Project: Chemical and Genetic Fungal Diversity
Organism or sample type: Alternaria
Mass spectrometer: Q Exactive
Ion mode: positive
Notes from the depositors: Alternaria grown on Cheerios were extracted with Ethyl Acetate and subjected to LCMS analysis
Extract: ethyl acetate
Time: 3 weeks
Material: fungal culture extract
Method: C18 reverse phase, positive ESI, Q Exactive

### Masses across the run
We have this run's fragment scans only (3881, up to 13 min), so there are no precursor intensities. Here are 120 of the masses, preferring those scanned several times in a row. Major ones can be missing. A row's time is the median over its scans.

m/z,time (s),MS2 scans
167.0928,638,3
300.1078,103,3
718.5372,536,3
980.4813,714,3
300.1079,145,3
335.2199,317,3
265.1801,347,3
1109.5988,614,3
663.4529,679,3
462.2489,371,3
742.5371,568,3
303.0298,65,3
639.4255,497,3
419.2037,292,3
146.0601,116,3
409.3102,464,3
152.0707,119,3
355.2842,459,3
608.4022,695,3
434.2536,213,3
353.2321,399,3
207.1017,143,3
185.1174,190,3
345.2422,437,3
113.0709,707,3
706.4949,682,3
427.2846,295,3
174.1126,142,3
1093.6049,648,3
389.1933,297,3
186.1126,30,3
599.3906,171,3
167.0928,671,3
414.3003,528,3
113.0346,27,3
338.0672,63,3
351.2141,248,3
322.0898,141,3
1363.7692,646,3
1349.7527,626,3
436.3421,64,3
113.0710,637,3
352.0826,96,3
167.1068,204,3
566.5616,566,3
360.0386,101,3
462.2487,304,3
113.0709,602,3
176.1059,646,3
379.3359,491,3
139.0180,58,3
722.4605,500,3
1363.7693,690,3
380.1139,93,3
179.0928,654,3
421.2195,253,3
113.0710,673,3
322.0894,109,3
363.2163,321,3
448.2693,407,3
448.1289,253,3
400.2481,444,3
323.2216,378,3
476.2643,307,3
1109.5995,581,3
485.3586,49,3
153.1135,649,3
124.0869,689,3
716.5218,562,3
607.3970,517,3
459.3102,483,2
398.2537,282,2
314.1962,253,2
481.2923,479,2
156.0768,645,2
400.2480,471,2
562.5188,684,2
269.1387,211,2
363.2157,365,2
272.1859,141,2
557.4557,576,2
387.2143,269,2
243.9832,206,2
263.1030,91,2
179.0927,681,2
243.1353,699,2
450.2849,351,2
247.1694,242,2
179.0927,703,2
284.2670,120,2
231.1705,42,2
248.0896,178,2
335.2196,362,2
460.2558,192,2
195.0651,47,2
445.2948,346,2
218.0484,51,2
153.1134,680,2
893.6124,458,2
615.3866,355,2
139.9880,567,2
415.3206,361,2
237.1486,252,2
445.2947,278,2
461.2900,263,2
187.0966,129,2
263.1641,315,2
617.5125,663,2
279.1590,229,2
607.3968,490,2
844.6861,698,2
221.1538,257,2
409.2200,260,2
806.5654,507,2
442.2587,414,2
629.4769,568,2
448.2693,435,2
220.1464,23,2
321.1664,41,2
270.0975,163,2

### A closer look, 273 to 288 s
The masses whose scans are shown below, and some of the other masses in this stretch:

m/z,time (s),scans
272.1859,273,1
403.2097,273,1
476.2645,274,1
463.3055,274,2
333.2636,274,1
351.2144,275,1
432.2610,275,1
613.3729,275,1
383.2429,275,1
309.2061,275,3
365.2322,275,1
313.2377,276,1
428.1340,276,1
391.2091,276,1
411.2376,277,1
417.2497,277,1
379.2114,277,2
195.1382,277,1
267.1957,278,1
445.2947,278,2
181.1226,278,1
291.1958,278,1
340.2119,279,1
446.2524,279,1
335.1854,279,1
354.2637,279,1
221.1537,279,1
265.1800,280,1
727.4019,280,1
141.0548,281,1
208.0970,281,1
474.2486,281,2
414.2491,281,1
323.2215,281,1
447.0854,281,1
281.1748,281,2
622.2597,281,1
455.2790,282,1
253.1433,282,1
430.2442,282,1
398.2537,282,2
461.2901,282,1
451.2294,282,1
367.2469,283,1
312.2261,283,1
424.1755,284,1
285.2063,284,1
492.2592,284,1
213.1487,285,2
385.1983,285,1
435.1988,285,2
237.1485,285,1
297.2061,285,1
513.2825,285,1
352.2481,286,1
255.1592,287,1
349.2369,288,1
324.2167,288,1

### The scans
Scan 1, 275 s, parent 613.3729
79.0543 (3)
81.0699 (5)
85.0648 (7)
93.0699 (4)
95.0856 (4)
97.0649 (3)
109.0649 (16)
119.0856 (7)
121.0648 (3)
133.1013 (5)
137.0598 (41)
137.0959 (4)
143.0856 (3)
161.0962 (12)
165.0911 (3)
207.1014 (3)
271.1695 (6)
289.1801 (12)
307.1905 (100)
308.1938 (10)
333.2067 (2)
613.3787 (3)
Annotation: Best ion formula, uncertain: C36H53O8+. Estimated probability 0.76.
Peak assignments: 613.3787 C36H53O8+ (precursor); 307.1905 C18H27O4+; 289.1801 C18H25O3+; 271.1695 C18H23O2+; 161.0962 C11H13O+; 137.0598 C8H9O2+; 119.0856 C9H11+; 109.0649 C7H9O+; 93.0699 C7H9+; 85.0648 C5H9O+; 81.0699 C6H9+

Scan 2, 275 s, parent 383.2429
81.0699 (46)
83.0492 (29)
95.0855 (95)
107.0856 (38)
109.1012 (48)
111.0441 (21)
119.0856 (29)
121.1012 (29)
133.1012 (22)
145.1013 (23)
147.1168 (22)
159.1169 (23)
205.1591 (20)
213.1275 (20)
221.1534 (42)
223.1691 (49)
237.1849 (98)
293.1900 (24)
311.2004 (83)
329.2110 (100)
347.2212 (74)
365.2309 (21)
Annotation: Ion formula C21H35O6+; adduct and structure open. Estimated probability 1.00.
Peak assignments: 347.2212 C21H31O4+ loss of 2 H2O; 329.2110 C21H29O3+ loss of 3 H2O; 311.2004 C21H27O2+; 293.1900 C21H25O+; 237.1849 C15H25O2+; 223.1691 C14H23O2+; 221.1534 C14H21O2+; 205.1591 C14H21O+; 159.1169 C12H15+; 147.1168 C11H15+; 145.1013 C11H13+; 119.0856 C9H11+; 111.0441 C6H7O2+; 109.1012 C8H13+; 107.0856 C8H11+; 95.0855 C7H11+; 83.0492 C5H7O+; 81.0699 C6H9+

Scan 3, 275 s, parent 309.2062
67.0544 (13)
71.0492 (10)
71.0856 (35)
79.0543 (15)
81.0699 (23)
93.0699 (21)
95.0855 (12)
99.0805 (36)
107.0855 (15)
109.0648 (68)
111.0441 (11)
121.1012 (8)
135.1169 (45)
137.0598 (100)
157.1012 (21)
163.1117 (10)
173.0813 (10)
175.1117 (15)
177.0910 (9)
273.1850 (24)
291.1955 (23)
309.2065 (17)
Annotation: Ion formula C18H29O4+; adduct and structure open. Estimated probability 1.00.
Peak assignments: 309.2065 C18H29O4+ (precursor); 291.1955 C18H27O3+ loss of H2O; 273.1850 C18H25O2+ loss of 2 H2O; 177.0910 C11H13O2+; 175.1117 C12H15O+; 173.0813 C8H13O4+; 163.1117 C11H15O+; 157.1012 C12H13+; 137.0598 C8H9O2+; 135.1169 C10H15+; 111.0441 C6H7O2+; 109.0648 C7H9O+; 107.0855 C8H11+; 99.0805 C6H11O+; 95.0855 C7H11+; 93.0699 C7H9+; 81.0699 C6H9+; 79.0543 C6H7+; 71.0856 C5H11+; 71.0492 C4H7O+; 67.0544 C5H7+

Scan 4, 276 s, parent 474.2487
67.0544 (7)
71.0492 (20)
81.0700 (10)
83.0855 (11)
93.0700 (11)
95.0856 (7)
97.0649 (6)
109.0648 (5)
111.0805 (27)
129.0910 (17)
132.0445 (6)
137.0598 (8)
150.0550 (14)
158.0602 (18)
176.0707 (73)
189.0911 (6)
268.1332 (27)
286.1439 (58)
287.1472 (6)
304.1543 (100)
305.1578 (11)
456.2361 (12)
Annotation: Best ion formula, uncertain: C26H36NO7+. Estimated probability 0.78.
Peak assignments: 304.1543 C17H22NO4+; 286.1439 C17H20NO3+; 268.1332 C17H18NO2+; 189.0911 C12H13O2+; 176.0707 C10H10NO2+; 158.0602 C10H8NO+; 150.0550 C8H8NO2+; 137.0598 C8H9O2+; 132.0445 C8H6NO+; 129.0910 C7H13O2+; 111.0805 C7H11O+; 109.0648 C7H9O+; 97.0649 C6H9O+; 95.0856 C7H11+; 93.0700 C7H9+; 83.0855 C6H11+; 81.0700 C6H9+; 71.0492 C4H7O+; 67.0544 C5H7+

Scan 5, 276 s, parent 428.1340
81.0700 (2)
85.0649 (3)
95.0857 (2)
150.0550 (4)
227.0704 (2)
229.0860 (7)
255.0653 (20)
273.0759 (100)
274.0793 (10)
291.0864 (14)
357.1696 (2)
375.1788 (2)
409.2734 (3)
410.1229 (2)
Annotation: Ion formula C22H22NO8+; adduct and structure open. Estimated probability 0.98.
Peak assignments: 291.0864 C15H15O6+; 273.0759 C15H13O5+; 255.0653 C15H11O4+; 229.0860 C14H13O3+

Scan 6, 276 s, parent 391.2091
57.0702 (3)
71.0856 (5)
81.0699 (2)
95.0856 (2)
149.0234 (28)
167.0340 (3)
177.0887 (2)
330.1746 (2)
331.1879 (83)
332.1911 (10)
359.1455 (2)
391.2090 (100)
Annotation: Likely formula C20H32O6 ([M+Na]+, ion C20H32NaO6+). Estimated probability 0.99.
Peak assignments: 391.2090 C20H32NaO6+ (precursor); 331.1879 C18H28NaO4+ loss of C2H4O2; 167.0340 C8H7O4+; 149.0234 C8H5O3+; 71.0856 C5H11+

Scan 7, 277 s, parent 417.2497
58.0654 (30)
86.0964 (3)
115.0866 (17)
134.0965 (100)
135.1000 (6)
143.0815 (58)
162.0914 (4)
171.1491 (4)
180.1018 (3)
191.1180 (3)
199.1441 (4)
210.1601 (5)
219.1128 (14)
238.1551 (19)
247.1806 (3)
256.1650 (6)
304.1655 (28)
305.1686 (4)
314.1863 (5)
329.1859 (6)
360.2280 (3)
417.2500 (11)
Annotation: Likely formula C22H32N4O4 ([M+H]+, ion C22H33N4O4+). Estimated probability 1.00. Class: Carboxylic acids and derivatives.
Structure candidates for C22H32N4O4 [M+H]+, most likely first: 14% CC(C)CC1N=C(O)C(C)N(C)C(=O)CN=C(O)C(Cc2ccccc2)N(C)C1=O; 3% CC(C)CC1NC(=O)C(Cc2ccccc2)N(C)C(=O)CNC(=O)C(C)N(C)C1=O (in silico); 83% not listed
Peak assignments: 417.2500 C22H33N4O4+ (precursor); 329.1859 C19H25N2O3+ loss of C3H8N2O; 314.1863 C18H24N3O2+; 304.1655 C16H22N3O3+; 256.1650 C12H22N3O3+; 238.1551 C12H20N3O2+; 219.1128 C12H15N2O2+; 210.1601 C11H20N3O+; 171.1491 C9H19N2O+; 162.0914 C10H12NO+; 143.0815 C6H11N2O2+; 134.0965 C9H12N+; 115.0866 C5H11N2O+; 58.0654 C3H8N+

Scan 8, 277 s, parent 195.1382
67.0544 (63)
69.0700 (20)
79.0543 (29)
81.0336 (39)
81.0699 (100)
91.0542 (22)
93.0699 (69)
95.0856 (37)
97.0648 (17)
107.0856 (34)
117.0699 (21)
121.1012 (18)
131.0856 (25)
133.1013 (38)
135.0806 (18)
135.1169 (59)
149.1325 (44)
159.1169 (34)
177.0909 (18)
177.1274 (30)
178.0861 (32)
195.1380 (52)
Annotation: Ion formula C12H19O2+; adduct and structure open. Estimated probability 1.00.
Peak assignments: 195.1380 C12H19O2+ (precursor); 177.1274 C12H17O+ loss of H2O; 159.1169 C12H15+ loss of 2 H2O; 149.1325 C11H17+ loss of CH2O2; 135.1169 C10H15+ loss of C2H4O2; 135.0806 C9H11O+ loss of C3H8O; 131.0856 C10H11+; 117.0699 C9H9+; 107.0856 C8H11+ loss of C4H8O2; 97.0648 C6H9O+ loss of C6H10O; 95.0856 C7H11+; 93.0699 C7H9+; 91.0542 C7H7+; 81.0699 C6H9+; 81.0336 C5H5O+; 79.0543 C6H7+; 69.0700 C5H9+; 67.0544 C5H7+

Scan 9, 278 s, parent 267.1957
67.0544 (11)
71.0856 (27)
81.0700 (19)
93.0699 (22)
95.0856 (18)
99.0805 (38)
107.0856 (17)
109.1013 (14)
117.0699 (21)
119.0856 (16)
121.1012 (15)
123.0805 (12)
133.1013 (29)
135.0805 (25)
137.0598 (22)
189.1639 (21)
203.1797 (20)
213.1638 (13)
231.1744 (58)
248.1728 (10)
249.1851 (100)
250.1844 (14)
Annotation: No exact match. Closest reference: FA 18:2;O ([M+H]+ 297.2424), shifted by -30.0470 (-C2H6). So [M+H]+ of C16H26O3. Treat the relationship as a lead only.
Peak assignments: 249.1851 C16H25O2+ loss of H2O; 231.1744 C16H23O+ loss of 2 H2O; 213.1638 C16H21+ loss of 3 H2O; 203.1797 C15H23+ loss of CH2O2 + H2O; 135.0805 C9H11O+; 123.0805 C8H11O+; 119.0856 C9H11+; 117.0699 C9H9+; 109.1013 C8H13+; 107.0856 C8H11+; 99.0805 C6H11O+; 95.0856 C7H11+; 93.0699 C7H9+; 81.0700 C6H9+; 71.0856 C5H11+; 67.0544 C5H7+

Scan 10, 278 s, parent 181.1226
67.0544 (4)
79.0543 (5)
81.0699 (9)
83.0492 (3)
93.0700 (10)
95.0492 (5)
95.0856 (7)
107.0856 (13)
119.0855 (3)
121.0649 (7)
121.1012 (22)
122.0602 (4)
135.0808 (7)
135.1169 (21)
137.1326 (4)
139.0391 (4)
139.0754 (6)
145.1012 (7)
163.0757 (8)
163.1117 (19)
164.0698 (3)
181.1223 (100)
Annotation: Level 3: C11H16O2 | [M+H]+ | Dihydroactinidiolide or isomer | CC1(C)CCCC2(C)OC(=O)C=C12.
Peak assignments: 181.1223 C11H17O2+ (precursor); 163.1117 C11H15O+ loss of H2O; 145.1012 C11H13+ loss of 2 H2O; 139.0754 C8H11O2+ loss of C3H6; 137.1326 C10H17+ loss of CO2; 135.1169 C10H15+ loss of CH2O2; 121.0649 C8H9O+ loss of C3H8O; 119.0855 C9H11+ loss of C2H6O2; 107.0856 C8H11+ loss of C3H6O2; 95.0856 C7H11+ loss of C4H6O2; 93.0700 C7H9+ loss of C4H8O2; 81.0699 C6H9+; 79.0543 C6H7+; 67.0544 C5H7+

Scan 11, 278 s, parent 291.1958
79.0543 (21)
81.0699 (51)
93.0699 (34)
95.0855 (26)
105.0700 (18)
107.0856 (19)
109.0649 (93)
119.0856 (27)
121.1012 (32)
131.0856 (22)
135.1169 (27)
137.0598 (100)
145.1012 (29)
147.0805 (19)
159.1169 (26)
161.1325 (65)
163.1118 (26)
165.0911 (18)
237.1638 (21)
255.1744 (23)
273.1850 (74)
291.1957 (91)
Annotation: Ion formula C18H27O3+; adduct and structure open. Estimated probability 1.00.
Peak assignments: 291.1957 C18H27O3+ (precursor); 273.1850 C18H25O2+ loss of H2O; 255.1744 C18H23O+ loss of 2 H2O; 237.1638 C18H21+ loss of 3 H2O; 165.0911 C10H13O2+; 163.1118 C11H15O+; 161.1325 C12H17+; 159.1169 C12H15+; 147.0805 C10H11O+; 145.1012 C11H13+; 137.0598 C8H9O2+; 135.1169 C10H15+; 131.0856 C10H11+; 119.0856 C9H11+; 109.0649 C7H9O+; 107.0856 C8H11+; 105.0700 C8H9+; 95.0855 C7H11+; 93.0699 C7H9+; 81.0699 C6H9+; 79.0543 C6H7+

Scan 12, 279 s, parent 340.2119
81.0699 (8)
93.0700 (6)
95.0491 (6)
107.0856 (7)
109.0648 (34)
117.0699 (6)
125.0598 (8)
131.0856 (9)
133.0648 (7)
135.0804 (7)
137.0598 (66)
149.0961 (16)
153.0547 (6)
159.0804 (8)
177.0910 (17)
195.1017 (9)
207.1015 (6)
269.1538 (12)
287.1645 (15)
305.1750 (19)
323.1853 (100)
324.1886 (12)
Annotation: Likely formula C18H26O5 ([M+NH4]+, ion C18H30NO5+). Estimated probability 0.94.
Peak assignments: 323.1853 C18H27O5+ loss of NH3; 305.1750 C18H25O4+ loss of H2O + NH3; 287.1645 C18H23O3+ loss of 2 H2O + NH3; 269.1538 C18H21O2+; 207.1015 C12H15O3+; 195.1017 C11H15O3+; 177.0910 C11H13O2+; 159.0804 C11H11O+; 153.0547 C8H9O3+; 149.0961 C10H13O+; 137.0598 C8H9O2+; 135.0804 C9H11O+; 133.0648 C9H9O+; 131.0856 C10H11+; 125.0598 C7H9O2+; 117.0699 C9H9+; 109.0648 C7H9O+; 107.0856 C8H11+; 95.0491 C6H7O+; 93.0700 C7H9+; 81.0699 C6H9+

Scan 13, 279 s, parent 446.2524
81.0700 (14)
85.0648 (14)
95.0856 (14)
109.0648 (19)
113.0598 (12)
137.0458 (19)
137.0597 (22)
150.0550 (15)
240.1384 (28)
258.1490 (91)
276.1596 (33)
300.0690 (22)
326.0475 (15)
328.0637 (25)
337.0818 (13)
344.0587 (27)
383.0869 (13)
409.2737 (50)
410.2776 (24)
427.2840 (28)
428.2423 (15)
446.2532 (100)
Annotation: Neutral losses: H2O to 428.2423. By mass alone: 137.0458 C5H5N4O+, 113.0598 C6H9O2+, 109.0648 C7H9O+, 95.0856 C7H11+, 85.0648 C5H9O+, 81.0700 C6H9+.

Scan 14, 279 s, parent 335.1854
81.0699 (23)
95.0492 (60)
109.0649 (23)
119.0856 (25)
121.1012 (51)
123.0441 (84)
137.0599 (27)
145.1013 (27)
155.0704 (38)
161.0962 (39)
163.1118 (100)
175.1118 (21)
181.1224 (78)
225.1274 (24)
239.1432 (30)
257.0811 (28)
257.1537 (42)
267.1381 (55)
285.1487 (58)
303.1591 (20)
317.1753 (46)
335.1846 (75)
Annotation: Ion formula C19H27O5+; adduct and structure open. Estimated probability 1.00.
Peak assignments: 335.1846 C19H27O5+ (precursor); 317.1753 C19H25O4+ loss of H2O; 303.1591 C18H23O4+ loss of CH4O; 285.1487 C18H21O3+; 267.1381 C18H19O2+; 257.1537 C17H21O2+ loss of C2H6O3; 239.1432 C17H19O+; 225.1274 C16H17O+; 181.1224 C11H17O2+; 175.1118 C12H15O+; 163.1118 C11H15O+; 161.0962 C11H13O+; 155.0704 C8H11O3+; 145.1013 C11H13+; 137.0599 C8H9O2+; 123.0441 C7H7O2+; 119.0856 C9H11+; 109.0649 C7H9O+; 95.0492 C6H7O+; 81.0699 C6H9+

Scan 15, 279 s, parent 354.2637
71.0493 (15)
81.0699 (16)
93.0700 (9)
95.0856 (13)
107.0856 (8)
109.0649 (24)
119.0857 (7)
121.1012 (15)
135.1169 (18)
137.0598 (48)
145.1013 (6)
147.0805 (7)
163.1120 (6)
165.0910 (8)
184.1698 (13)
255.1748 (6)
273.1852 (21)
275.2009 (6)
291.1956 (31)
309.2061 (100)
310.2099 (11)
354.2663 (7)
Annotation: Best ion formula, uncertain: C20H36NO4+. Estimated probability 0.83.
Peak assignments: 354.2663 C20H36NO4+ (precursor); 309.2061 C18H29O4+ loss of C2H7N; 291.1956 C18H27O3+; 275.2009 C18H27O2+; 273.1852 C18H25O2+; 255.1748 C18H23O+; 184.1698 C11H22NO+; 165.0910 C10H13O2+; 163.1120 C11H15O+; 147.0805 C10H11O+; 145.1013 C11H13+; 137.0598 C8H9O2+; 135.1169 C10H15+; 119.0857 C9H11+; 109.0649 C7H9O+; 107.0856 C8H11+; 95.0856 C7H11+; 93.0700 C7H9+; 81.0699 C6H9+; 71.0493 C4H7O+

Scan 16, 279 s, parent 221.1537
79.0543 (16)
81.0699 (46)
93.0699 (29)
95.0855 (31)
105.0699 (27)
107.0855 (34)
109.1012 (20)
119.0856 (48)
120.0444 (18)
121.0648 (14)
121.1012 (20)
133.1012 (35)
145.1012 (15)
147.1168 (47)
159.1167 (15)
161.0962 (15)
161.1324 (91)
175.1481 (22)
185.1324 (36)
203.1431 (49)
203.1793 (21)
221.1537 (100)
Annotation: Ion formula C14H21O2+; adduct and structure open. Estimated probability 1.00.
Peak assignments: 221.1537 C14H21O2+ (precursor); 203.1431 C14H19O+ loss of H2O; 185.1324 C14H17+ loss of 2 H2O; 175.1481 C13H19+ loss of CH2O2; 161.1324 C12H17+ loss of C2H4O2; 161.0962 C11H13O+ loss of C3H8O; 159.1167 C12H15+ loss of C2H6O2; 147.1168 C11H15+ loss of C3H6O2; 145.1012 C11H13+ loss of C3H8O2; 121.0648 C8H9O+; 119.0856 C9H11+; 109.1012 C8H13+; 107.0855 C8H11+; 105.0699 C8H9+; 95.0855 C7H11+; 93.0699 C7H9+; 81.0699 C6H9+; 79.0543 C6H7+

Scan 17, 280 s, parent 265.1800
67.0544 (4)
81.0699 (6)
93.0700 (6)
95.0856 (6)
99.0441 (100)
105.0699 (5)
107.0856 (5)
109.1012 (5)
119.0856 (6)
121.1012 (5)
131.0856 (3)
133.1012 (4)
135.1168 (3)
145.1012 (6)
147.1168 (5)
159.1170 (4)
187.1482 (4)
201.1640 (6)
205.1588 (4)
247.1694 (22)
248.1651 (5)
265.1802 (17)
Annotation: Ion formula C16H25O3+; adduct and structure open. Estimated probability 0.99.
Peak assignments: 265.1802 C16H25O3+ (precursor); 247.1694 C16H23O2+ loss of H2O; 205.1588 C14H21O+ loss of C2H4O2; 201.1640 C15H21+ loss of CH2O2 + H2O; 159.1170 C12H15+; 147.1168 C11H15+; 145.1012 C11H13+; 119.0856 C9H11+; 109.1012 C8H13+; 107.0856 C8H11+; 105.0699 C8H9+; 99.0441 C5H7O2+; 95.0856 C7H11+; 93.0700 C7H9+; 81.0699 C6H9+; 67.0544 C5H7+

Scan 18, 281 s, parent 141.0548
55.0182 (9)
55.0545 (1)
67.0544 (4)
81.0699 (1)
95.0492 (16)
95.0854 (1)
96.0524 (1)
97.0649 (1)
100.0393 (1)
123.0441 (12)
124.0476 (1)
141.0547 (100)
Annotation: Ion formula C7H9O3+; adduct and structure open. Estimated probability 1.00.
Peak assignments: 141.0547 C7H9O3+ (precursor); 123.0441 C7H7O2+ loss of H2O; 97.0649 C6H9O+ loss of CO2; 95.0492 C6H7O+ loss of CH2O2; 67.0544 C5H7+ loss of C2H2O3; 55.0182 C3H3O+ loss of C4H6O2

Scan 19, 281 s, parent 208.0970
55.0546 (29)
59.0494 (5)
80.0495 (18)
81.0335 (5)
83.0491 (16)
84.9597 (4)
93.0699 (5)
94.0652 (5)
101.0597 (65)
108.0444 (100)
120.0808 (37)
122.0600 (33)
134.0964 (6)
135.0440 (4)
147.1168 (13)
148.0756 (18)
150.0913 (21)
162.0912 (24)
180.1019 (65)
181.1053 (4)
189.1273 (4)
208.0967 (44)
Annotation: Ion formula C11H14NO3+; adduct and structure open. Estimated probability 0.99.
Structure candidates, most likely first: 6% 5-[2-formyl-5-(hydroxymethyl)pyrrol-1-yl]pentanoic acid, O=Cc1ccc(CO)n1CCCCC(=O)O as [M+H-H2O]+ (in silico); 6% CC(C)C1C(=O)OCc2ccc(C=O)n21 as [M+H]+; 3% CC(CC(=O)O)Cn1c(C=O)ccc1CO as [M+H-H2O]+ (in silico); 85% not listed
Peak assignments: 208.0967 C11H14NO3+ (precursor); 180.1019 C10H14NO2+ loss of CO; 162.0912 C10H12NO+ loss of CH2O2; 150.0913 C9H12NO+ loss of C2H2O2; 148.0756 C9H10NO+ loss of C2H4O2; 135.0440 C8H7O2+ loss of C3H7NO; 134.0964 C9H12N+ loss of C2H2O3; 122.0600 C7H8NO+ loss of C4H6O2; 120.0808 C8H10N+ loss of C3H4O3; 108.0444 C6H6NO+; 101.0597 C5H9O2+; 94.0652 C6H8N+; 93.0699 C7H9+; 83.0491 C5H7O+; 81.0335 C5H5O+; 80.0495 C5H6N+; 59.0494 C3H7O+; 55.0546 C4H7+

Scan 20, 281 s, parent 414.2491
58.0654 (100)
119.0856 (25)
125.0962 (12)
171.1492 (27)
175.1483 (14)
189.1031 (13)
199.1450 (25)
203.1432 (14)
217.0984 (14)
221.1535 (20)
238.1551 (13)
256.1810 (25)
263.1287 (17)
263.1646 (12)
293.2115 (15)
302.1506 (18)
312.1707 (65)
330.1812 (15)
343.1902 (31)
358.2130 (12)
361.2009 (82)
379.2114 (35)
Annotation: Ion formula C21H36NO7+; adduct and structure open. Estimated probability 0.98.
Peak assignments: 379.2114 C21H31O6+ loss of H2O + NH3; 361.2009 C21H29O5+ loss of 2 H2O + NH3; 343.1902 C21H27O4+; 302.1506 C18H22O4+•; 293.2115 C18H29O3+; 263.1646 C16H23O3+; 221.1535 C14H21O2+; 203.1432 C14H19O+; 175.1483 C13H19+; 125.0962 C8H13O+; 119.0856 C9H11+

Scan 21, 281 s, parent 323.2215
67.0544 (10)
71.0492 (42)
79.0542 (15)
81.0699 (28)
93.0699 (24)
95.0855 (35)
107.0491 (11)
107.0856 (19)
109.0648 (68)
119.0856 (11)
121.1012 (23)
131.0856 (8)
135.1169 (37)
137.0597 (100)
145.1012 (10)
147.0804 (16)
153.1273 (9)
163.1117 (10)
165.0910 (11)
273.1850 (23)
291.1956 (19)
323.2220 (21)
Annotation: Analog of 5-(1,2,4a,5-tetramethyl-7-oxo-3,4,8,8a-tetrahydro-2H-naphthalen-1-yl)-3-methylpentanoic acid (CC1=CC(=O)CC2C1(C)CCC(C)C2(C)CCC(C)CC(=O)O); mass difference +1.9793, +O -CH2. Ion C19H31O4+, neutral C19H30O4. The scaffold is a hypothesis.
Peak assignments: 323.2220 C19H31O4+ (precursor); 165.0910 C10H13O2+; 163.1117 C11H15O+; 147.0804 C10H11O+; 145.1012 C11H13+; 137.0597 C8H9O2+; 135.1169 C10H15+; 131.0856 C10H11+; 119.0856 C9H11+; 109.0648 C7H9O+; 107.0856 C8H11+; 107.0491 C7H7O+; 95.0855 C7H11+; 93.0699 C7H9+; 81.0699 C6H9+; 79.0542 C6H7+; 71.0492 C4H7O+; 67.0544 C5H7+

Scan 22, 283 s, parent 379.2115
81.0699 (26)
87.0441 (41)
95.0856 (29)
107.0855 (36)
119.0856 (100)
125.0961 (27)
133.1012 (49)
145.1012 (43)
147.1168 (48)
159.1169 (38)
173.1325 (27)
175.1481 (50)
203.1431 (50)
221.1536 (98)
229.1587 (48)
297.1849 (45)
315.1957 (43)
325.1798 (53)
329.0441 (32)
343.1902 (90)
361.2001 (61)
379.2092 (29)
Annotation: Ion formula C21H31O6+; adduct and structure open. Estimated probability 1.00.
Peak assignments: 379.2092 C21H31O6+ (precursor); 361.2001 C21H29O5+ loss of H2O; 343.1902 C21H27O4+ loss of 2 H2O; 325.1798 C21H25O3+ loss of 3 H2O; 315.1957 C20H27O3+ loss of CH2O2 + H2O; 297.1849 C20H25O2+; 229.1587 C16H21O+; 221.1536 C14H21O2+; 203.1431 C14H19O+; 175.1481 C13H19+; 173.1325 C13H17+; 159.1169 C12H15+; 147.1168 C11H15+; 145.1012 C11H13+; 125.0961 C8H13O+; 119.0856 C9H11+; 107.0855 C8H11+; 95.0856 C7H11+; 87.0441 C4H7O2+; 81.0699 C6H9+

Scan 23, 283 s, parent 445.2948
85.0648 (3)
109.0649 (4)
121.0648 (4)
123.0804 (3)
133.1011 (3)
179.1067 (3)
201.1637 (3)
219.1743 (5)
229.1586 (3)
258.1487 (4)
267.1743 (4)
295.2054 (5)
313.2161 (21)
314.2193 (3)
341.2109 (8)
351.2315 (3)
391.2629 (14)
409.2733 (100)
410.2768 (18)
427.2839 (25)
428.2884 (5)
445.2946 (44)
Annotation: Ion formula C27H41O5+; adduct and structure open. Estimated probability 1.00.
Peak assignments: 445.2946 C27H41O5+ (precursor); 427.2839 C27H39O4+ loss of H2O; 409.2733 C27H37O3+ loss of 2 H2O; 391.2629 C27H35O2+ loss of 3 H2O; 341.2109 C22H29O3+; 313.2161 C21H29O2+; 295.2054 C21H27O+; 219.1743 C15H23O+

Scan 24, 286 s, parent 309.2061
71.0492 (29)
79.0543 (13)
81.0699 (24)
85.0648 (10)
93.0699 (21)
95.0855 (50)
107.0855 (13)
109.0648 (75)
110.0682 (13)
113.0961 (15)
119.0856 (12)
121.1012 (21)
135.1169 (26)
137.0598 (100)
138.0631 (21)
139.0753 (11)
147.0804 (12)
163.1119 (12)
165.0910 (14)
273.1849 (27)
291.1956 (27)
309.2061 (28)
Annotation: Ion formula C18H29O4+; adduct and structure open. Estimated probability 0.99.
Peak assignments: 309.2061 C18H29O4+ (precursor); 291.1956 C18H27O3+ loss of H2O; 273.1849 C18H25O2+ loss of 2 H2O; 165.0910 C10H13O2+; 163.1119 C11H15O+; 147.0804 C10H11O+; 139.0753 C8H11O2+; 137.0598 C8H9O2+; 135.1169 C10H15+; 119.0856 C9H11+; 113.0961 C7H13O+; 109.0648 C7H9O+; 107.0855 C8H11+; 95.0855 C7H11+; 93.0699 C7H9+; 85.0648 C5H9O+; 81.0699 C6H9+; 79.0543 C6H7+; 71.0492 C4H7O+

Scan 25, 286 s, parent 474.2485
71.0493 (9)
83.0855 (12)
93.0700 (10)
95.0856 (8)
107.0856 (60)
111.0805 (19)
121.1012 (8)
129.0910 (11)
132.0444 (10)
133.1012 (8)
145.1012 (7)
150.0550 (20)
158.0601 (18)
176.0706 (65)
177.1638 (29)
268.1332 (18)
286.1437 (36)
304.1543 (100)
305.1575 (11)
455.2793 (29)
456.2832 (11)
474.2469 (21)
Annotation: Best ion formula, uncertain: C26H36NO7+. Estimated probability 0.78.
Peak assignments: 474.2469 C26H36NO7+ (precursor); 304.1543 C17H22NO4+; 286.1437 C17H20NO3+; 268.1332 C17H18NO2+; 177.1638 C13H21+; 176.0706 C10H10NO2+; 158.0601 C10H8NO+; 150.0550 C8H8NO2+; 145.1012 C11H13+; 132.0444 C8H6NO+; 129.0910 C7H13O2+; 111.0805 C7H11O+; 107.0856 C8H11+; 95.0856 C7H11+; 93.0700 C7H9+; 83.0855 C6H11+; 71.0493 C4H7O+

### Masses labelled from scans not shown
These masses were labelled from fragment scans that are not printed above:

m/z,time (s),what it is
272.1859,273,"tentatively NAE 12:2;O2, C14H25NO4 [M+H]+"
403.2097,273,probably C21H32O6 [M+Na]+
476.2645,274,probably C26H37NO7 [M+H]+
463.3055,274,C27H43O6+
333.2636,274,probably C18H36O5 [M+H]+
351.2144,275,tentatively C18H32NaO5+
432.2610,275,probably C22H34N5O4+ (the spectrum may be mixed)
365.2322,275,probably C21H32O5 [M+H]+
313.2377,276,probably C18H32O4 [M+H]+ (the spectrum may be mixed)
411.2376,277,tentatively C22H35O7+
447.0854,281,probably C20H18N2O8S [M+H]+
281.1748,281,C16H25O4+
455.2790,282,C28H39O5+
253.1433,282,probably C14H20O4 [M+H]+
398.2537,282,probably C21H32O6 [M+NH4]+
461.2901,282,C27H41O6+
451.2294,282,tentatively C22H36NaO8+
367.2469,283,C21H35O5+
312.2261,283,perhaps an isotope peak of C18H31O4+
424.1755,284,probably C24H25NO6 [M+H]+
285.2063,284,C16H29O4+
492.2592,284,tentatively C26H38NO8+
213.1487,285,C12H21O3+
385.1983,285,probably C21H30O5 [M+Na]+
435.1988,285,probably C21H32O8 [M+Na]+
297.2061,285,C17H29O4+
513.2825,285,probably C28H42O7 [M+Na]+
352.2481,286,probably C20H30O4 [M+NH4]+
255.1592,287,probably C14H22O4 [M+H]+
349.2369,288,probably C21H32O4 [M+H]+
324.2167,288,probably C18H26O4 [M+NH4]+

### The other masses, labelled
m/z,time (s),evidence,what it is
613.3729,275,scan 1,tentatively C36H53O8+
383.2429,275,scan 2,C21H35O6+
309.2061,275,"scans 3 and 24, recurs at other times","C18H29O4+ (perhaps background, or a peak's tail)"
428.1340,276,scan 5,C22H22NO8+
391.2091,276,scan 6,probably C20H32O6 [M+Na]+
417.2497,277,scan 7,probably C22H32N4O4 [M+H]+
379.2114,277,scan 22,C21H31O6+
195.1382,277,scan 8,C12H19O2+
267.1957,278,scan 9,probably C16H26O3 [M+H]+
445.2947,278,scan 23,C27H41O5+
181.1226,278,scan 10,"tentatively Dihydroactinidiolide or an isomer, C11H16O2 [M+H]+"
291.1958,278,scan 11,C18H27O3+
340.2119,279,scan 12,probably C18H26O5 [M+NH4]+
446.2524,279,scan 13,unlabelled
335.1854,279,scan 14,C19H27O5+
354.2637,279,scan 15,tentatively C20H36NO4+
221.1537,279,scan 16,C14H21O2+
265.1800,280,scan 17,C16H25O3+
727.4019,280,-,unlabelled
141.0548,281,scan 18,C7H9O3+
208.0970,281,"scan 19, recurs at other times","C11H14NO3+ (perhaps background, or a peak's tail)"
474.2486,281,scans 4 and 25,tentatively C26H36NO7+
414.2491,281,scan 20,C21H36NO7+
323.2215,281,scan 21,C19H31O4+
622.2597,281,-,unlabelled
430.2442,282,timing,probably [M+NH4]+ of the molecule that gives 435.1988 (C21H32O8)
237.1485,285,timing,probably [M+H-H2O]+ of the molecule that gives 255.1592 (C14H22O4)

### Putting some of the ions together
- At 285 s, 2 masses probably come from one molecule, C21H32O8: 435.1988 [M+Na]+ and 430.2442 [M+NH4]+.
- At 287 s, 2 masses probably come from one molecule, C14H22O4: 255.1592 [M+H]+ and 237.1485 [M+H-H2O]+.